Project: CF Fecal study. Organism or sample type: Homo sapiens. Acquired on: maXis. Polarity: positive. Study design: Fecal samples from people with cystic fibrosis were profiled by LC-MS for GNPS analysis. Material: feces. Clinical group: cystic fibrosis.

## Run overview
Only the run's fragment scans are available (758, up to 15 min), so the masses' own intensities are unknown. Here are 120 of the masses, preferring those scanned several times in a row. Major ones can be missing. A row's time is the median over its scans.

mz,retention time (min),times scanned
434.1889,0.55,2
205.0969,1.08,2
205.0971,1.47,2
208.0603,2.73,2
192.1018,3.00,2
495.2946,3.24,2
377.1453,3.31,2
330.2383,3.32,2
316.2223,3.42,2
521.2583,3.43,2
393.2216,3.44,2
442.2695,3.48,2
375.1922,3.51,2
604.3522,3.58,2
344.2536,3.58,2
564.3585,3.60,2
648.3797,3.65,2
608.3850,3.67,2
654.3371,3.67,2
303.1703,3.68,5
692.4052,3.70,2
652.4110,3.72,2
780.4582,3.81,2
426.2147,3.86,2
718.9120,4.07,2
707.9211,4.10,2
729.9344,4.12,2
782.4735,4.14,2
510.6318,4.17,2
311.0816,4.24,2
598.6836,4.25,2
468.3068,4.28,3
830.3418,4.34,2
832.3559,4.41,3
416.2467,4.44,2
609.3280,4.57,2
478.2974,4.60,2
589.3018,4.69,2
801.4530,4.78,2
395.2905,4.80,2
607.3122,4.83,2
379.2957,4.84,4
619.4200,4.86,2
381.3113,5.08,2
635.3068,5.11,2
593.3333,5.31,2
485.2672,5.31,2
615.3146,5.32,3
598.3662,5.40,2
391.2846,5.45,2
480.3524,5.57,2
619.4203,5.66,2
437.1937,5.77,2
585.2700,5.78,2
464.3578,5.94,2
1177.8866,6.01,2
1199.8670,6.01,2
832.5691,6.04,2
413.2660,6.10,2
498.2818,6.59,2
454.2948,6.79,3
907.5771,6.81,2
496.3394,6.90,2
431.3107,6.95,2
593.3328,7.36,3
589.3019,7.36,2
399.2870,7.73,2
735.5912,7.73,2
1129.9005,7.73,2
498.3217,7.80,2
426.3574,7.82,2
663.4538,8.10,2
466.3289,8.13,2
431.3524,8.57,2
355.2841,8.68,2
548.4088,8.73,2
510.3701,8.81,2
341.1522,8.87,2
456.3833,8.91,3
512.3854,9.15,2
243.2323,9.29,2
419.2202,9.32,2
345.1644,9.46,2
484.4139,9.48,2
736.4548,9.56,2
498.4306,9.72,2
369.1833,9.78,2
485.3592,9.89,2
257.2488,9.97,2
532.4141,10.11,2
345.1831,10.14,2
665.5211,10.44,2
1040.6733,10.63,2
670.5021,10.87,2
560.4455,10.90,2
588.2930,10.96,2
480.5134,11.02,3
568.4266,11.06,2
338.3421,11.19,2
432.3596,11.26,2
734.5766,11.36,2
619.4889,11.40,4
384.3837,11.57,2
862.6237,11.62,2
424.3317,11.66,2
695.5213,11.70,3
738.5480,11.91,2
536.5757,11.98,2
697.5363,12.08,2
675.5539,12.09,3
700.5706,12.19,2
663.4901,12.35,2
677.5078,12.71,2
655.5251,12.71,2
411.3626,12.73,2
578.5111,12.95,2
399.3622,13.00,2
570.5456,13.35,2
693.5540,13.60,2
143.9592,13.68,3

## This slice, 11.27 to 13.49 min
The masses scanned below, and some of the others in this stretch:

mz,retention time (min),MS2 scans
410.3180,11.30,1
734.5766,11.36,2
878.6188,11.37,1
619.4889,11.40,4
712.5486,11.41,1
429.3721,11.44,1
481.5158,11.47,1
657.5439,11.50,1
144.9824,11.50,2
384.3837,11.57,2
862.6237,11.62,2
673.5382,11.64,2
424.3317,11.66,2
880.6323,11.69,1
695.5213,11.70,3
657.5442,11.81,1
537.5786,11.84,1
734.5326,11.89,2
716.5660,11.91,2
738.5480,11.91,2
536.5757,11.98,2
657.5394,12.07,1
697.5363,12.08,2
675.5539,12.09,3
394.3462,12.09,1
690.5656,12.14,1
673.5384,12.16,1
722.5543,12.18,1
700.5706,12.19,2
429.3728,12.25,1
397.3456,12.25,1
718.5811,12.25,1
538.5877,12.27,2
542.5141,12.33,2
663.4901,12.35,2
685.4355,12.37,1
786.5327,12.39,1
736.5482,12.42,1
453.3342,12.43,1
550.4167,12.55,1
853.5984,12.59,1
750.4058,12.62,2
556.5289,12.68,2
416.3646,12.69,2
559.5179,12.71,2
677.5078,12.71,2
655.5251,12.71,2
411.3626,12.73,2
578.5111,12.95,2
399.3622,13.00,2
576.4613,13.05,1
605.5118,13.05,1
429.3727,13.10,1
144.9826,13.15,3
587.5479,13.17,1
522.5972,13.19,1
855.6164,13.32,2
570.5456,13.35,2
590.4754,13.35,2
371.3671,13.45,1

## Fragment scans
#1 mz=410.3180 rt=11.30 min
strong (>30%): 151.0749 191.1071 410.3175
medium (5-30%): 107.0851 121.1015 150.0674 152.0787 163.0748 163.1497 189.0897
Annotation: Small ions: 121.1015 C9H13+, 107.0851 C8H11+. Formula: undetermined. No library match.

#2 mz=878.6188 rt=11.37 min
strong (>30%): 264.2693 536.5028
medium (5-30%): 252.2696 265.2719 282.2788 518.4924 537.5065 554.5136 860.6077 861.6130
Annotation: A weak lead: Hex2Cer 34:1;O3, C46H87NO14, [M+H]+.
Peak assignments:
  252.2696 C17H34N+
  264.2693 C18H34N+
  282.2788 C18H36NO+
  518.4924 C34H64NO2+
  536.5028 C34H66NO3+
  554.5136 C34H68NO4+
  860.6077 C46H86NO13+ (H2O lost)
  861.6130 C46H87NO13+•

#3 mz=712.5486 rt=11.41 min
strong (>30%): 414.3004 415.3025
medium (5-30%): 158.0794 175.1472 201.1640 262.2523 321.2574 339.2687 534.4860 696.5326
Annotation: Likely formula C44H73NO6 ([M+H]+, ion C44H74NO6+). Class: Steroids and steroid derivatives.
Structure candidates for C44H73NO6 [M+H]+, most likely first:
  CCCCCC=CCC=CCCCCCCCC(=O)OC1CCC2(C)C(CCC3C2CC(O)C2(C)C(C(C)CCC(=O)NCC(=O)O)CCC32)C1 0.24
  CCCCCC=CCC=CCCCCCCCC(=O)OC1CCC2(C)C(C1)CC(O)C1C2CCC2(C)C(C(C)CCC(=O)NCC(=O)O)CCC12 (in silico) 0.11
  something else 0.65
Peak assignments:
  175.1472 C13H19+
  201.1640 C15H21+
  262.2523 C18H32N+
  321.2574 C24H33+
  339.2687 C24H35O+
  414.3004 C26H40NO3+
  534.4860 C34H64NO3+
  696.5326 C44H72O6+•

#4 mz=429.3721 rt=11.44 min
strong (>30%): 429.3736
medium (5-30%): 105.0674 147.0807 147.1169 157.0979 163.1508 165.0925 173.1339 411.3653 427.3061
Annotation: The ion is C29H49O2+.

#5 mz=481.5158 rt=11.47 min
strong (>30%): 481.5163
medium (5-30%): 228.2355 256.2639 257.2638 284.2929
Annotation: The ion is C32H66NO+. What was isolated is the M+1 isotope of that ion.

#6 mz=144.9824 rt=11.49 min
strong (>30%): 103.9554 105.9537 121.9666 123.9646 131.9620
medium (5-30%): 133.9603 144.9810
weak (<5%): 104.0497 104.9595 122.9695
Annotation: Likely inorganic or metal-containing ion.

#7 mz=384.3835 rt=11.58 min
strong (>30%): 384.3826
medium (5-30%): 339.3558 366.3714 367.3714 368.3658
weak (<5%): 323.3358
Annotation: The ion is C24H50NO2+.
Structure candidates for C24H49NO2 [M+H]+, most likely first:
  NAE 22:0, CCCCCCCCCCCCCCCCCCCCCC(=O)NCCO 0.33
  8-(hexadecylamino)octanoic acid, CCCCCCCCCCCCCCCCNCCCCCCCC(=O)O 0.04
  something else 0.63
Peak assignments:
  366.3714 C24H48NO+ (H2O lost)
  384.3826 C24H50NO2+ precursor

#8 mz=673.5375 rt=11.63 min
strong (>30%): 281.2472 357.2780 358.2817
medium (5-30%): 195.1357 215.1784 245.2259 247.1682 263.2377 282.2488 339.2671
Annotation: [M+H]+ of C42H72O6; probably CCCCCCCCC=CCCCCCCCC(=O)OC1CCC2(C)C(C1)CC(O)C1C2CC(O)C2(C)C(C(C)CCC(=O)O)CCC12 or a near isomer.
Peak assignments:
  215.1784 C16H23+
  245.2259 C18H29+
  247.1682 C16H23O2+
  263.2377 C18H31O+
  281.2472 C18H33O2+
  339.2671 C24H35O+
  357.2780 C24H37O2+

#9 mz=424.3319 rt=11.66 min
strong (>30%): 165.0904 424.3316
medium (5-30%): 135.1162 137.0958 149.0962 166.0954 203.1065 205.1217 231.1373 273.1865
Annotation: Small ions: 135.1162 C10H15+. Ranked ion formulas (unconfirmed): C27H42N3O+ 0.16. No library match.

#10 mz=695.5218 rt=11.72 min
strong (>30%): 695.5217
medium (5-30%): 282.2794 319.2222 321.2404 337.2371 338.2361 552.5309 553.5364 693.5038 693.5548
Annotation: Comes out with scan 8, and the two masses fit one molecule, C42H72O6, as [M+H]+ there and [M+Na]+ here. That would make the ion C42H72NaO6+.

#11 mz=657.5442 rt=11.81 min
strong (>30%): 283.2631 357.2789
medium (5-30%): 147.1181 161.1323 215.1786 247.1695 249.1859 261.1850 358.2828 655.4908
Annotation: Likely formula C42H72O5 ([M+H]+, ion C42H73O5+).
Peak assignments:
  161.1323 C12H17+
  215.1786 C16H23+
  247.1695 C16H23O2+
  249.1859 C16H25O2+
  261.1850 C17H25O2+
  283.2631 C18H35O2+
  357.2789 C24H37O2+

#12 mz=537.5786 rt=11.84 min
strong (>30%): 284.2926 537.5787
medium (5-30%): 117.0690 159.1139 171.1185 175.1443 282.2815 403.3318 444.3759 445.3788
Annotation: Ion formula probably C36H74NO+. What was isolated is the M+1 isotope of that ion.

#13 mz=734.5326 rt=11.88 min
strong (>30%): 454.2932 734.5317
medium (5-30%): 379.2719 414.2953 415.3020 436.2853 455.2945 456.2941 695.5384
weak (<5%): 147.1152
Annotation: Tentatively CCCCCC=CCC=CCCCCCCCC(=O)OC1CCC2(C)C(CCC3C2CC(O)C2(C)C(C(C)CCC(=O)NCC(=O)O)CCC32)C1 or a related isomer (C44H73NO6, [M+Na]+).
Peak assignments:
  415.3020 C21H44NaO6+
  436.2853 C28H38NO3+
  734.5317 C44H73NNaO6+ precursor

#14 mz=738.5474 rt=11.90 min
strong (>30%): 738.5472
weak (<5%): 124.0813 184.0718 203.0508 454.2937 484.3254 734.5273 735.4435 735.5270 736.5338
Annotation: Lipid: PC O-34:5 (C42H76NO7P, [M+H]+).
Peak assignments:
  454.2937 C21H45NO7P+
  738.5472 C42H77NO7P+ precursor

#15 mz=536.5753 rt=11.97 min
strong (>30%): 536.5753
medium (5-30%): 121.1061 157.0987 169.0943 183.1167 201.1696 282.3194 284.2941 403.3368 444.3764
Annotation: Ion formula probably C36H74NO+. This scan alone may not settle the call.

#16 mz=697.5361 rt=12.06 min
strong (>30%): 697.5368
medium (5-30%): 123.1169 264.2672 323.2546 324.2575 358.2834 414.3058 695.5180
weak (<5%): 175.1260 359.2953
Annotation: Ion formula probably C42H74NaO6+.
Structure candidates for C42H74O6 [M+Na]+, most likely first:
  CCCCCCC(O)CCCCCCCCCCC(=O)OC1CCC2(C)C(CCC3C2CC(O)C2(C)C(C(C)CCC(=O)O)CCC32)C1 (in silico) 0.11
  something else 0.89
Peak assignments:
  123.1169 C9H15+
  323.2546 C18H36NaO3+
  359.2953 C24H39O2+
  697.5368 C42H74NaO6+ precursor

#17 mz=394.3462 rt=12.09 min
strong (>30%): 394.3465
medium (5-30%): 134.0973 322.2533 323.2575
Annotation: [M+H]+ of C28H43N, probably DODPA, CC(C)(C)CC(C)(C)c1ccc(Nc2ccc(C(C)(C)CC(C)(C)C)cc2)cc1.
Structure candidates for C28H43N [M+H]+, most likely first:
  DODPA, CC(C)(C)CC(C)(C)c1ccc(Nc2ccc(C(C)(C)CC(C)(C)C)cc2)cc1 0.71
  CCCCCC(C)(C)c1ccc(Nc2ccc(C(C)(C)CCCCC)cc2)cc1 0.12
  CCC(C)(C)C(C)(C)c1ccc(Nc2ccc(C(C)(C)C(C)(C)CC)cc2)cc1 0.04
  something else 0.13
Peak assignments:
  134.0973 C9H12N+
  322.2533 C23H32N+ (*C(C)(C)c1ccc(Nc2ccc(C(C)(C)CC(C)(C)C)cc2)cc1)
  394.3465 C28H44N+ precursor

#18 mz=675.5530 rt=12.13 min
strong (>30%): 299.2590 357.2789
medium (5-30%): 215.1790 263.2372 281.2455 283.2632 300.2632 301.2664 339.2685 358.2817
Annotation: Likely formula C42H74O6 ([M+H]+, ion C42H75O6+). Class: Steroids and steroid derivatives. This scan alone may not settle the call.
Structure candidates for C42H74O6 [M+H]+, most likely first:
  CCCCCCC(O)CCCCCCCCCCC(=O)OC1CCC2(C)C(CCC3C2CC(O)C2(C)C(C(C)CCC(=O)O)CCC32)C1 (in silico) 0.07
  CCCCCCC(O)CCCCCCCCCCC(=O)OC1CCC2(C)C(C1)CC(O)C1C2CCC2(C)C(C(C)CCC(=O)O)CCC12 (in silico) 0.05
  something else 0.88
Peak assignments:
  215.1790 C16H23+
  263.2372 C18H31O+
  281.2455 C18H33O2+
  283.2632 C18H35O2+
  299.2590 C18H35O3+
  339.2685 C24H35O+
  357.2789 C24H37O2+

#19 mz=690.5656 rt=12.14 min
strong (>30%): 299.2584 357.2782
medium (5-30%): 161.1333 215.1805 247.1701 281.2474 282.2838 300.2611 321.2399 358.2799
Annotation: [M+NH4]+ of C42H72O6; probably CCCCCCCCC=CCCCCCCCC(=O)OC1CCC2(C)C(C1)CC(O)C1C2CC(O)C2(C)C(C(C)CCC(=O)O)CCC12 or a near isomer. This scan alone may not settle the call.
Structure candidates for C42H72O6 [M+NH4]+, most likely first:
  CCCCCCCCC=CCCCCCCCC(=O)OC1CCC2(C)C(C1)CC(O)C1C2CC(O)C2(C)C(C(C)CCC(=O)O)CCC12 0.13
  something else 0.87
Peak assignments:
  161.1333 C12H17+
  215.1805 C16H23+
  247.1701 C16H23O2+
  281.2474 C18H33O2+
  299.2584 C18H35O3+
  321.2399 C20H33O3+
  357.2782 C24H37O2+

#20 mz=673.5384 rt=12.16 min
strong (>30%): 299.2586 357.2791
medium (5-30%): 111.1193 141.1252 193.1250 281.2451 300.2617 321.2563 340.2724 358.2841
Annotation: Appears at about the same time as scan 19, and the two masses fit one molecule, C42H72O6, as [M+NH4]+ there and [M+H]+ here. So this ion is probably C42H73O6+.
Peak assignments:
  299.2586 C18H35O3+
  321.2563 C24H33+
  357.2791 C24H37O2+

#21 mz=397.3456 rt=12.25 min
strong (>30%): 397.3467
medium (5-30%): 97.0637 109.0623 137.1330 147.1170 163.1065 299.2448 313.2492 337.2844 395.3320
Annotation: Ion formula probably C28H45O+.

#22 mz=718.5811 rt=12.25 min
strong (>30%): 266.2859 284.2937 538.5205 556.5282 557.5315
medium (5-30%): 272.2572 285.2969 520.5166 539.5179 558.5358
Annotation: A weak lead: HexCer 34:0;O3, C40H79NO9, [M+H]+.
Peak assignments:
  266.2859 C18H36N+
  272.2572 C16H34NO2+
  284.2937 C18H38NO+
  538.5205 C34H68NO3+
  539.5179 C38H67O+
  556.5282 C34H70NO4+

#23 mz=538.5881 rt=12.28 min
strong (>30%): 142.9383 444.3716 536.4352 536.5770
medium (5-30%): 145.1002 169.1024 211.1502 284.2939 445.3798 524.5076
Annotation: Formula: undetermined. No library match.

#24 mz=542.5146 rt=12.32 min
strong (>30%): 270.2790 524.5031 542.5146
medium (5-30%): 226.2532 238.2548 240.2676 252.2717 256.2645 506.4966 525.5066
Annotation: Likely formula C33H67NO4 ([M+H]+, ion C33H68NO4+). This scan alone may not settle the call.
Peak assignments:
  226.2532 C15H32N+
  240.2676 C16H34N+
  256.2645 C16H34NO+
  270.2790 C17H36NO+
  524.5031 C33H66NO3+ (H2O lost)
  542.5146 C33H68NO4+ precursor

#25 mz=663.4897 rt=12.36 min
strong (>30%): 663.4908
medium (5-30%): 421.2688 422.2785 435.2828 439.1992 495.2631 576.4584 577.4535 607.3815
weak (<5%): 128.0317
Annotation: Tentatively Topostin D (D640), CCCCCCCCCCCCCC(CC(=O)NCC(=O)NC(CO)C(=O)O)OC(=O)CCCCCCCCCCCC(C)C or a related isomer (C36H68N2O7, [M+Na]+). This scan alone may not settle the call.
Peak assignments:
  128.0317 C3H7NNaO3+
  421.2688 C21H38N2NaO5+
  435.2828 C22H40N2NaO5+
  663.4908 C36H68N2NaO7+ precursor

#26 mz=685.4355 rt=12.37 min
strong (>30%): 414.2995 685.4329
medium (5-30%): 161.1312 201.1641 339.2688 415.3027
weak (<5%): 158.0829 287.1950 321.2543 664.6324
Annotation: [M+Na]+ of C42H63O4P, probably Tris(2,4-di-tert-butylphenyl)phosphate, CC(C)(C)c1ccc(OP(=O)(Oc2ccc(C(C)(C)C)cc2C(C)(C)C)Oc2ccc(C(C)(C)C)cc2C(C)(C)C)c(C(C)(C)C)c1. Another ion of the same compound would help confirm this.
Peak assignments:
  161.1312 C12H17+
  201.1641 C15H21+
  339.2688 C24H35O+
  685.4329 C42H63NaO4P+ precursor

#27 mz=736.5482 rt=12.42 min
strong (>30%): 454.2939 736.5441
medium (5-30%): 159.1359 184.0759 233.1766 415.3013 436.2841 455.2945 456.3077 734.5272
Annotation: Likely formula C44H75NO6 ([M+Na]+, ion C44H75NNaO6+).
Peak assignments:
  184.0759 C12H10NO+
  415.3013 C21H44NaO6+
  436.2841 C26H39NNaO3+
  736.5441 C44H75NNaO6+ precursor

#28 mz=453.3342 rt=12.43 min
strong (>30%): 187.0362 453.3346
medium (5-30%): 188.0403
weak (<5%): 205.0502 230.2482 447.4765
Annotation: Ion formula probably C28H46NaO3+.
Structure candidates for C28H46O3 [M+Na]+, most likely first:
  Cc1c(O)cc2c(c1C=O)OC(C)(CCCC(C)CCCC(C)CCCC(C)C)CC2 0.11
  Cc1cc(O)c(C=O)c2c1OC(C)(CCCC(C)CCCC(C)CCCC(C)C)CC2 0.10
  CC(=O)c1c(O)ccc2c1OC(C)(CCCC(C)CCCC(C)CCCC(C)C)CC2 0.06
  CC(=O)c1cc2c(cc1O)OC(C)(CCCC(C)CCCC(C)CCCC(C)C)CC2 0.04
  something else 0.69
Peak assignments:
  187.0362 C9H8NaO3+
  453.3346 C28H46NaO3+ precursor

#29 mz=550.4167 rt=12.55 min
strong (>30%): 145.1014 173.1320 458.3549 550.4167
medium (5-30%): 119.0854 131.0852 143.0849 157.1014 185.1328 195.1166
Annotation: Small ions: 173.1320 C13H17+, 157.1014 C12H13+, 145.1014 C11H13+, 143.0849 C11H11+, 131.0852 C10H11+, 119.0854 C9H11+. Formula: undetermined. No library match.

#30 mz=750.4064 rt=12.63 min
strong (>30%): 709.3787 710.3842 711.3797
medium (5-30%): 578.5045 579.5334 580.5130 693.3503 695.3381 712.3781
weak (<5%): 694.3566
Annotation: Ranked ion formulas (unconfirmed): C39H60NO13+ 0.17. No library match.

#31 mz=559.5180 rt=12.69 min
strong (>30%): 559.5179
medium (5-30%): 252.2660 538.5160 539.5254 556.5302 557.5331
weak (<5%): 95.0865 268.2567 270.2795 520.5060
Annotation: Likely inorganic or metal-containing ion.

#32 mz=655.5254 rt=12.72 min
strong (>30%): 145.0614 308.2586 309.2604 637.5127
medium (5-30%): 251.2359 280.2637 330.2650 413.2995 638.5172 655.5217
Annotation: Likely formula C37H70N2O7 ([M+H]+, ion C37H71N2O7+).
Structure candidates for C37H70N2O7 [M+H]+, most likely first:
  CC(C)CCCCCCCCCCCC(=O)OC(CCCCCCCCCCCC(C)C)CC(=O)NCC(=O)NC(CO)C(=O)O 0.49
  NAGlySer 15:0/17:0, CCCCCCCCCCCCCCC(=O)OC(CCCCCCCC)CCCCCCCC(=O)NCC(=O)NC(CO)C(=O)O 0.05
  something else 0.46
Peak assignments:
  145.0614 C5H9N2O3+
  251.2359 C17H31O+
  280.2637 C18H34NO+
  308.2586 C19H34NO2+
  330.2650 C18H36NO4+
  413.2995 C22H41N2O5+
  637.5127 C37H69N2O6+ (H2O lost)
  655.5217 C37H71N2O7+ precursor

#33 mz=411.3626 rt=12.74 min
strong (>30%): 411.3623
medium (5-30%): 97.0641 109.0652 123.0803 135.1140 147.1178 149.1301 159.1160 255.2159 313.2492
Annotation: Ion formula probably C29H47O+.
Structure candidates for C29H46O [M+H]+, most likely first:
  CC=C(CCC(C)C1CCC2C3CCC4=CC(=O)CCC4(C)C3CCC12C)C(C)C 0.10
  CC(C)=C(C)CCC(C)C1CCC2C3C(C)CC4=CC(=O)CCC4(C)C3CCC12C 0.07
  C=C(CCC(C)C1CCC2C3CCC4=CC(=O)CCC4(C)C3CCC12C)C(C)(C)C 0.07
  C=C(CCC(C)C1CCC2C3CCC4=CC(=O)CCC4(C)C3CCC12C)C(C)CC 0.05
  C=C(C)C(C)(C)CCC(C)C1CCC2C3CCC4=CC(=O)CCC4(C)C3CCC12C 0.05
  something else 0.66
Peak assignments:
  97.0641 C6H9O+
  109.0652 C7H9O+
  123.0803 C8H11O+
  147.1178 C11H15+
  159.1160 C12H15+
  411.3623 C29H47O+ precursor

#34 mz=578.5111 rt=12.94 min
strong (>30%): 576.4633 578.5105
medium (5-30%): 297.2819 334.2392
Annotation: The ion is C34H69NNaO4+. Another ion of the same compound would help confirm this.

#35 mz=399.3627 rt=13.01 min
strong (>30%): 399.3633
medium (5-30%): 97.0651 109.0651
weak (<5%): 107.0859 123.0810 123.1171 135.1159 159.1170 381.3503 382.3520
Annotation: The ion is C28H47O+.
Peak assignments:
  97.0651 C6H9O+
  107.0859 C8H11+
  109.0651 C7H9O+
  123.0810 C8H11O+
  123.1171 C9H15+
  135.1159 C10H15+
  159.1170 C12H15+
  381.3503 C28H45+ (H2O lost)
  399.3633 C28H47O+ precursor

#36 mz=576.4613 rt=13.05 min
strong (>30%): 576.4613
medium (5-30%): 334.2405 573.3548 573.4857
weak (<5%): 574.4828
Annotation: The ion is C33H63NNaO5+. Another ion of the same compound would help confirm this.

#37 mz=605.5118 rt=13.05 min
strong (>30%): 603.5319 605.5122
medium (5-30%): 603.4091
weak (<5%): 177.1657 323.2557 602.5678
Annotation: The ion is C36H70NaO5+. Another ion of the same compound would help confirm this.

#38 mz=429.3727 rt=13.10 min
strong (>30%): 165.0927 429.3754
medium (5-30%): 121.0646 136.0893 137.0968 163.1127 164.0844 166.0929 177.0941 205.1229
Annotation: The ion is C29H49O2+.

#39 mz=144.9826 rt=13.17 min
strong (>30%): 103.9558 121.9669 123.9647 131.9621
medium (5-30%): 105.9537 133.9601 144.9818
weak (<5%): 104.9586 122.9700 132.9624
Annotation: Likely inorganic or metal-containing ion.

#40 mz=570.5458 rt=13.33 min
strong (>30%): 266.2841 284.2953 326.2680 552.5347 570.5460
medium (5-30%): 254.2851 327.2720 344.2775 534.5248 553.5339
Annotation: Likely formula C35H71NO4 ([M+H]+, ion C35H72NO4+).
Peak assignments:
  254.2851 C17H36N+
  266.2841 C18H36N+
  284.2953 C18H38NO+
  344.2775 C19H38NO4+
  534.5248 C35H68NO2+ (2 H2O lost)
  552.5347 C35H70NO3+ (H2O lost)
  570.5460 C35H72NO4+ precursor

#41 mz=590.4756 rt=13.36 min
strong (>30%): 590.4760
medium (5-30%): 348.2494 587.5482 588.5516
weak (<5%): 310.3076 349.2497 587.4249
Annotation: Ion formula probably C34H65NNaO5+.

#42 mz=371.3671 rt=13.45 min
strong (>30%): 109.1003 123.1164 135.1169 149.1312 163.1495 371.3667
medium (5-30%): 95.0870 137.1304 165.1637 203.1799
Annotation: Ion formula probably C27H47+.
Peak assignments:
  109.1003 C8H13+
  123.1164 C9H15+
  135.1169 C10H15+
  149.1312 C11H17+
  165.1637 C12H21+
  203.1799 C15H23+
  371.3667 C27H47+ precursor

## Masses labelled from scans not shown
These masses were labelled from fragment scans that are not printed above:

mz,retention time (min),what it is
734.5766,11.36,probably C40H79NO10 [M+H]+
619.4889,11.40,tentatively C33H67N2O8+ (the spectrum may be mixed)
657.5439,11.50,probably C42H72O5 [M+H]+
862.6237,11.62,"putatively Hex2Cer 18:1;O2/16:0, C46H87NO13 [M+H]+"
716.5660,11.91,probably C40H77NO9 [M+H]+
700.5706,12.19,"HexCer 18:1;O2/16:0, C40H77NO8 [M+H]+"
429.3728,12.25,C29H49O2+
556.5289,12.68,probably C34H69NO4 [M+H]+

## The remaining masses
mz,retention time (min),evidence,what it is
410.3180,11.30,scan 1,unknown
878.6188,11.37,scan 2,"tentatively Hex2Cer 34:1;O3, C46H87NO14 [M+H]+"
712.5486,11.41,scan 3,probably C44H73NO6 [M+H]+
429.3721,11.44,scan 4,probably C29H49O2+
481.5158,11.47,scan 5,perhaps an isotope peak of C32H66NO+
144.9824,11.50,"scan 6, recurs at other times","probably an inorganic or metal-containing ion (perhaps background, or a peak's tail)"
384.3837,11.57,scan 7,C24H50NO2+
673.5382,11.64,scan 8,"likely CCCCCCCCC=CCCCCCCCC(=O)OC1CCC2(C)C(C1)CC(O)C1C2CC(O)C2(C)C(C(C)CCC(=O)O)CCC12 or an isomer, C42H72O6 [M+H]+"
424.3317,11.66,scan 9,unknown
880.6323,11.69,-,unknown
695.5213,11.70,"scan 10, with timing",probably [M+Na]+ of the molecule that gives 673.5382 (C42H72O6)
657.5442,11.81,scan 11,probably C42H72O5 [M+H]+
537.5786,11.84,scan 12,perhaps an isotope peak of C36H74NO+
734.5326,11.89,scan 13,"tentatively CCCCCC=CCC=CCCCCCCCC(=O)OC1CCC2(C)C(CCC3C2CC(O)C2(C)C(C(C)CCC(=O)NCC(=O)O)CCC32)C1 or an isomer, C44H73NO6 [M+Na]+"
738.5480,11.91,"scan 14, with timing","PC O-34:5, C42H76NO7P [M+H]+, though it may just be [M+Na]+ of the molecule that gives 716.5660 (C40H77NO9)"
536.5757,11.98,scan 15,tentatively C36H74NO+
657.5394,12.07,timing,probably [M+H-H2O]+ of the molecule that gives 675.5539 (C42H74O6)
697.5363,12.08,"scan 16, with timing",probably [M+Na]+ of the molecule that gives 675.5539 (C42H74O6)
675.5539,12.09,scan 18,probably C42H74O6 [M+H]+
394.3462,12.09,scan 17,"likely DODPA, C28H43N [M+H]+, usually a lab contaminant"
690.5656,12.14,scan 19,"likely CCCCCCCCC=CCCCCCCCC(=O)OC1CCC2(C)C(C1)CC(O)C1C2CC(O)C2(C)C(C(C)CCC(=O)O)CCC12 or an isomer, C42H72O6 [M+NH4]+"
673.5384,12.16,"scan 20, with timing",probably [M+H]+ of the molecule that gives 690.5656 (C42H72O6)
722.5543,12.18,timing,probably [M+Na]+ of the molecule that gives 700.5706 (HexCer 18:1;O2/16:0)
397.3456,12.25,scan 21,tentatively C28H45O+
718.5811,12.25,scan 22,"tentatively HexCer 34:0;O3, C40H79NO9 [M+H]+"
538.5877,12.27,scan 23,unknown
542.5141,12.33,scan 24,probably C33H67NO4 [M+H]+
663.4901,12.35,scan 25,"tentatively Topostin D (D640) or an isomer, C36H68N2O7 [M+Na]+"
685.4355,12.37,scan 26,"likely Tris(2,4-di-tert-butylphenyl)phosphate, C42H63O4P [M+Na]+, usually a lab contaminant"
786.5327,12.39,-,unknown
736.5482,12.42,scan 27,probably C44H75NO6 [M+Na]+
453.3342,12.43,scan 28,tentatively C28H46NaO3+
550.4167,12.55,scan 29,unknown
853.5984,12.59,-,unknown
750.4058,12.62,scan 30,unknown
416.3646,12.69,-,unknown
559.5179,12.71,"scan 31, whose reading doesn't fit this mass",unknown
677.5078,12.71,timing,probably [M+Na]+ of the molecule that gives 655.5251 (C37H70N2O7)
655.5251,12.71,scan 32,probably C37H70N2O7 [M+H]+
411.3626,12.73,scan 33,tentatively C29H47O+
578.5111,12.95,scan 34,probably C34H69NNaO4+
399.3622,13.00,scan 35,C28H47O+
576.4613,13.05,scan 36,probably C33H63NNaO5+
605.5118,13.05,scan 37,probably C36H70NaO5+
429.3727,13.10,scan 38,probably C29H49O2+
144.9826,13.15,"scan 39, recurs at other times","probably an inorganic or metal-containing ion (perhaps background, or a peak's tail)"
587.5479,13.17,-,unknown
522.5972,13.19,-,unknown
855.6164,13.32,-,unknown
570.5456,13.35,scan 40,probably C35H71NO4 [M+H]+
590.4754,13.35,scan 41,tentatively C34H65NNaO5+
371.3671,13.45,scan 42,tentatively C27H47+

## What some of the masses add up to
- At 11.64 min, 2 masses probably come from one molecule, likely CCCCCCCCC=CCCCCCCCC(=O)OC1CCC2(C)C(C1)CC(O)C1C2CC(O)C2(C)C(C(C)CCC(=O)O)CCC12 or an isomer (C42H72O6): 673.5382 [M+H]+ and 695.5213 [M+Na]+.
- At 12.09 min, 3 masses probably come from one molecule, C42H74O6: 675.5539 [M+H]+, 697.5363 [M+Na]+ and 657.5394 [M+H-H2O]+.
- At 12.14 min, 2 masses probably come from one molecule, likely CCCCCCCCC=CCCCCCCCC(=O)OC1CCC2(C)C(C1)CC(O)C1C2CC(O)C2(C)C(C(C)CCC(=O)O)CCC12 or an isomer (C42H72O6): 690.5656 [M+NH4]+ and 673.5384 [M+H]+.
- At 12.19 min, 2 masses probably come from one molecule, HexCer 18:1;O2/16:0 (C40H77NO8): 700.5706 [M+H]+ and 722.5543 [M+Na]+.
- At 12.71 min, 2 masses probably come from one molecule, C37H70N2O7: 655.5251 [M+H]+ and 677.5078 [M+Na]+.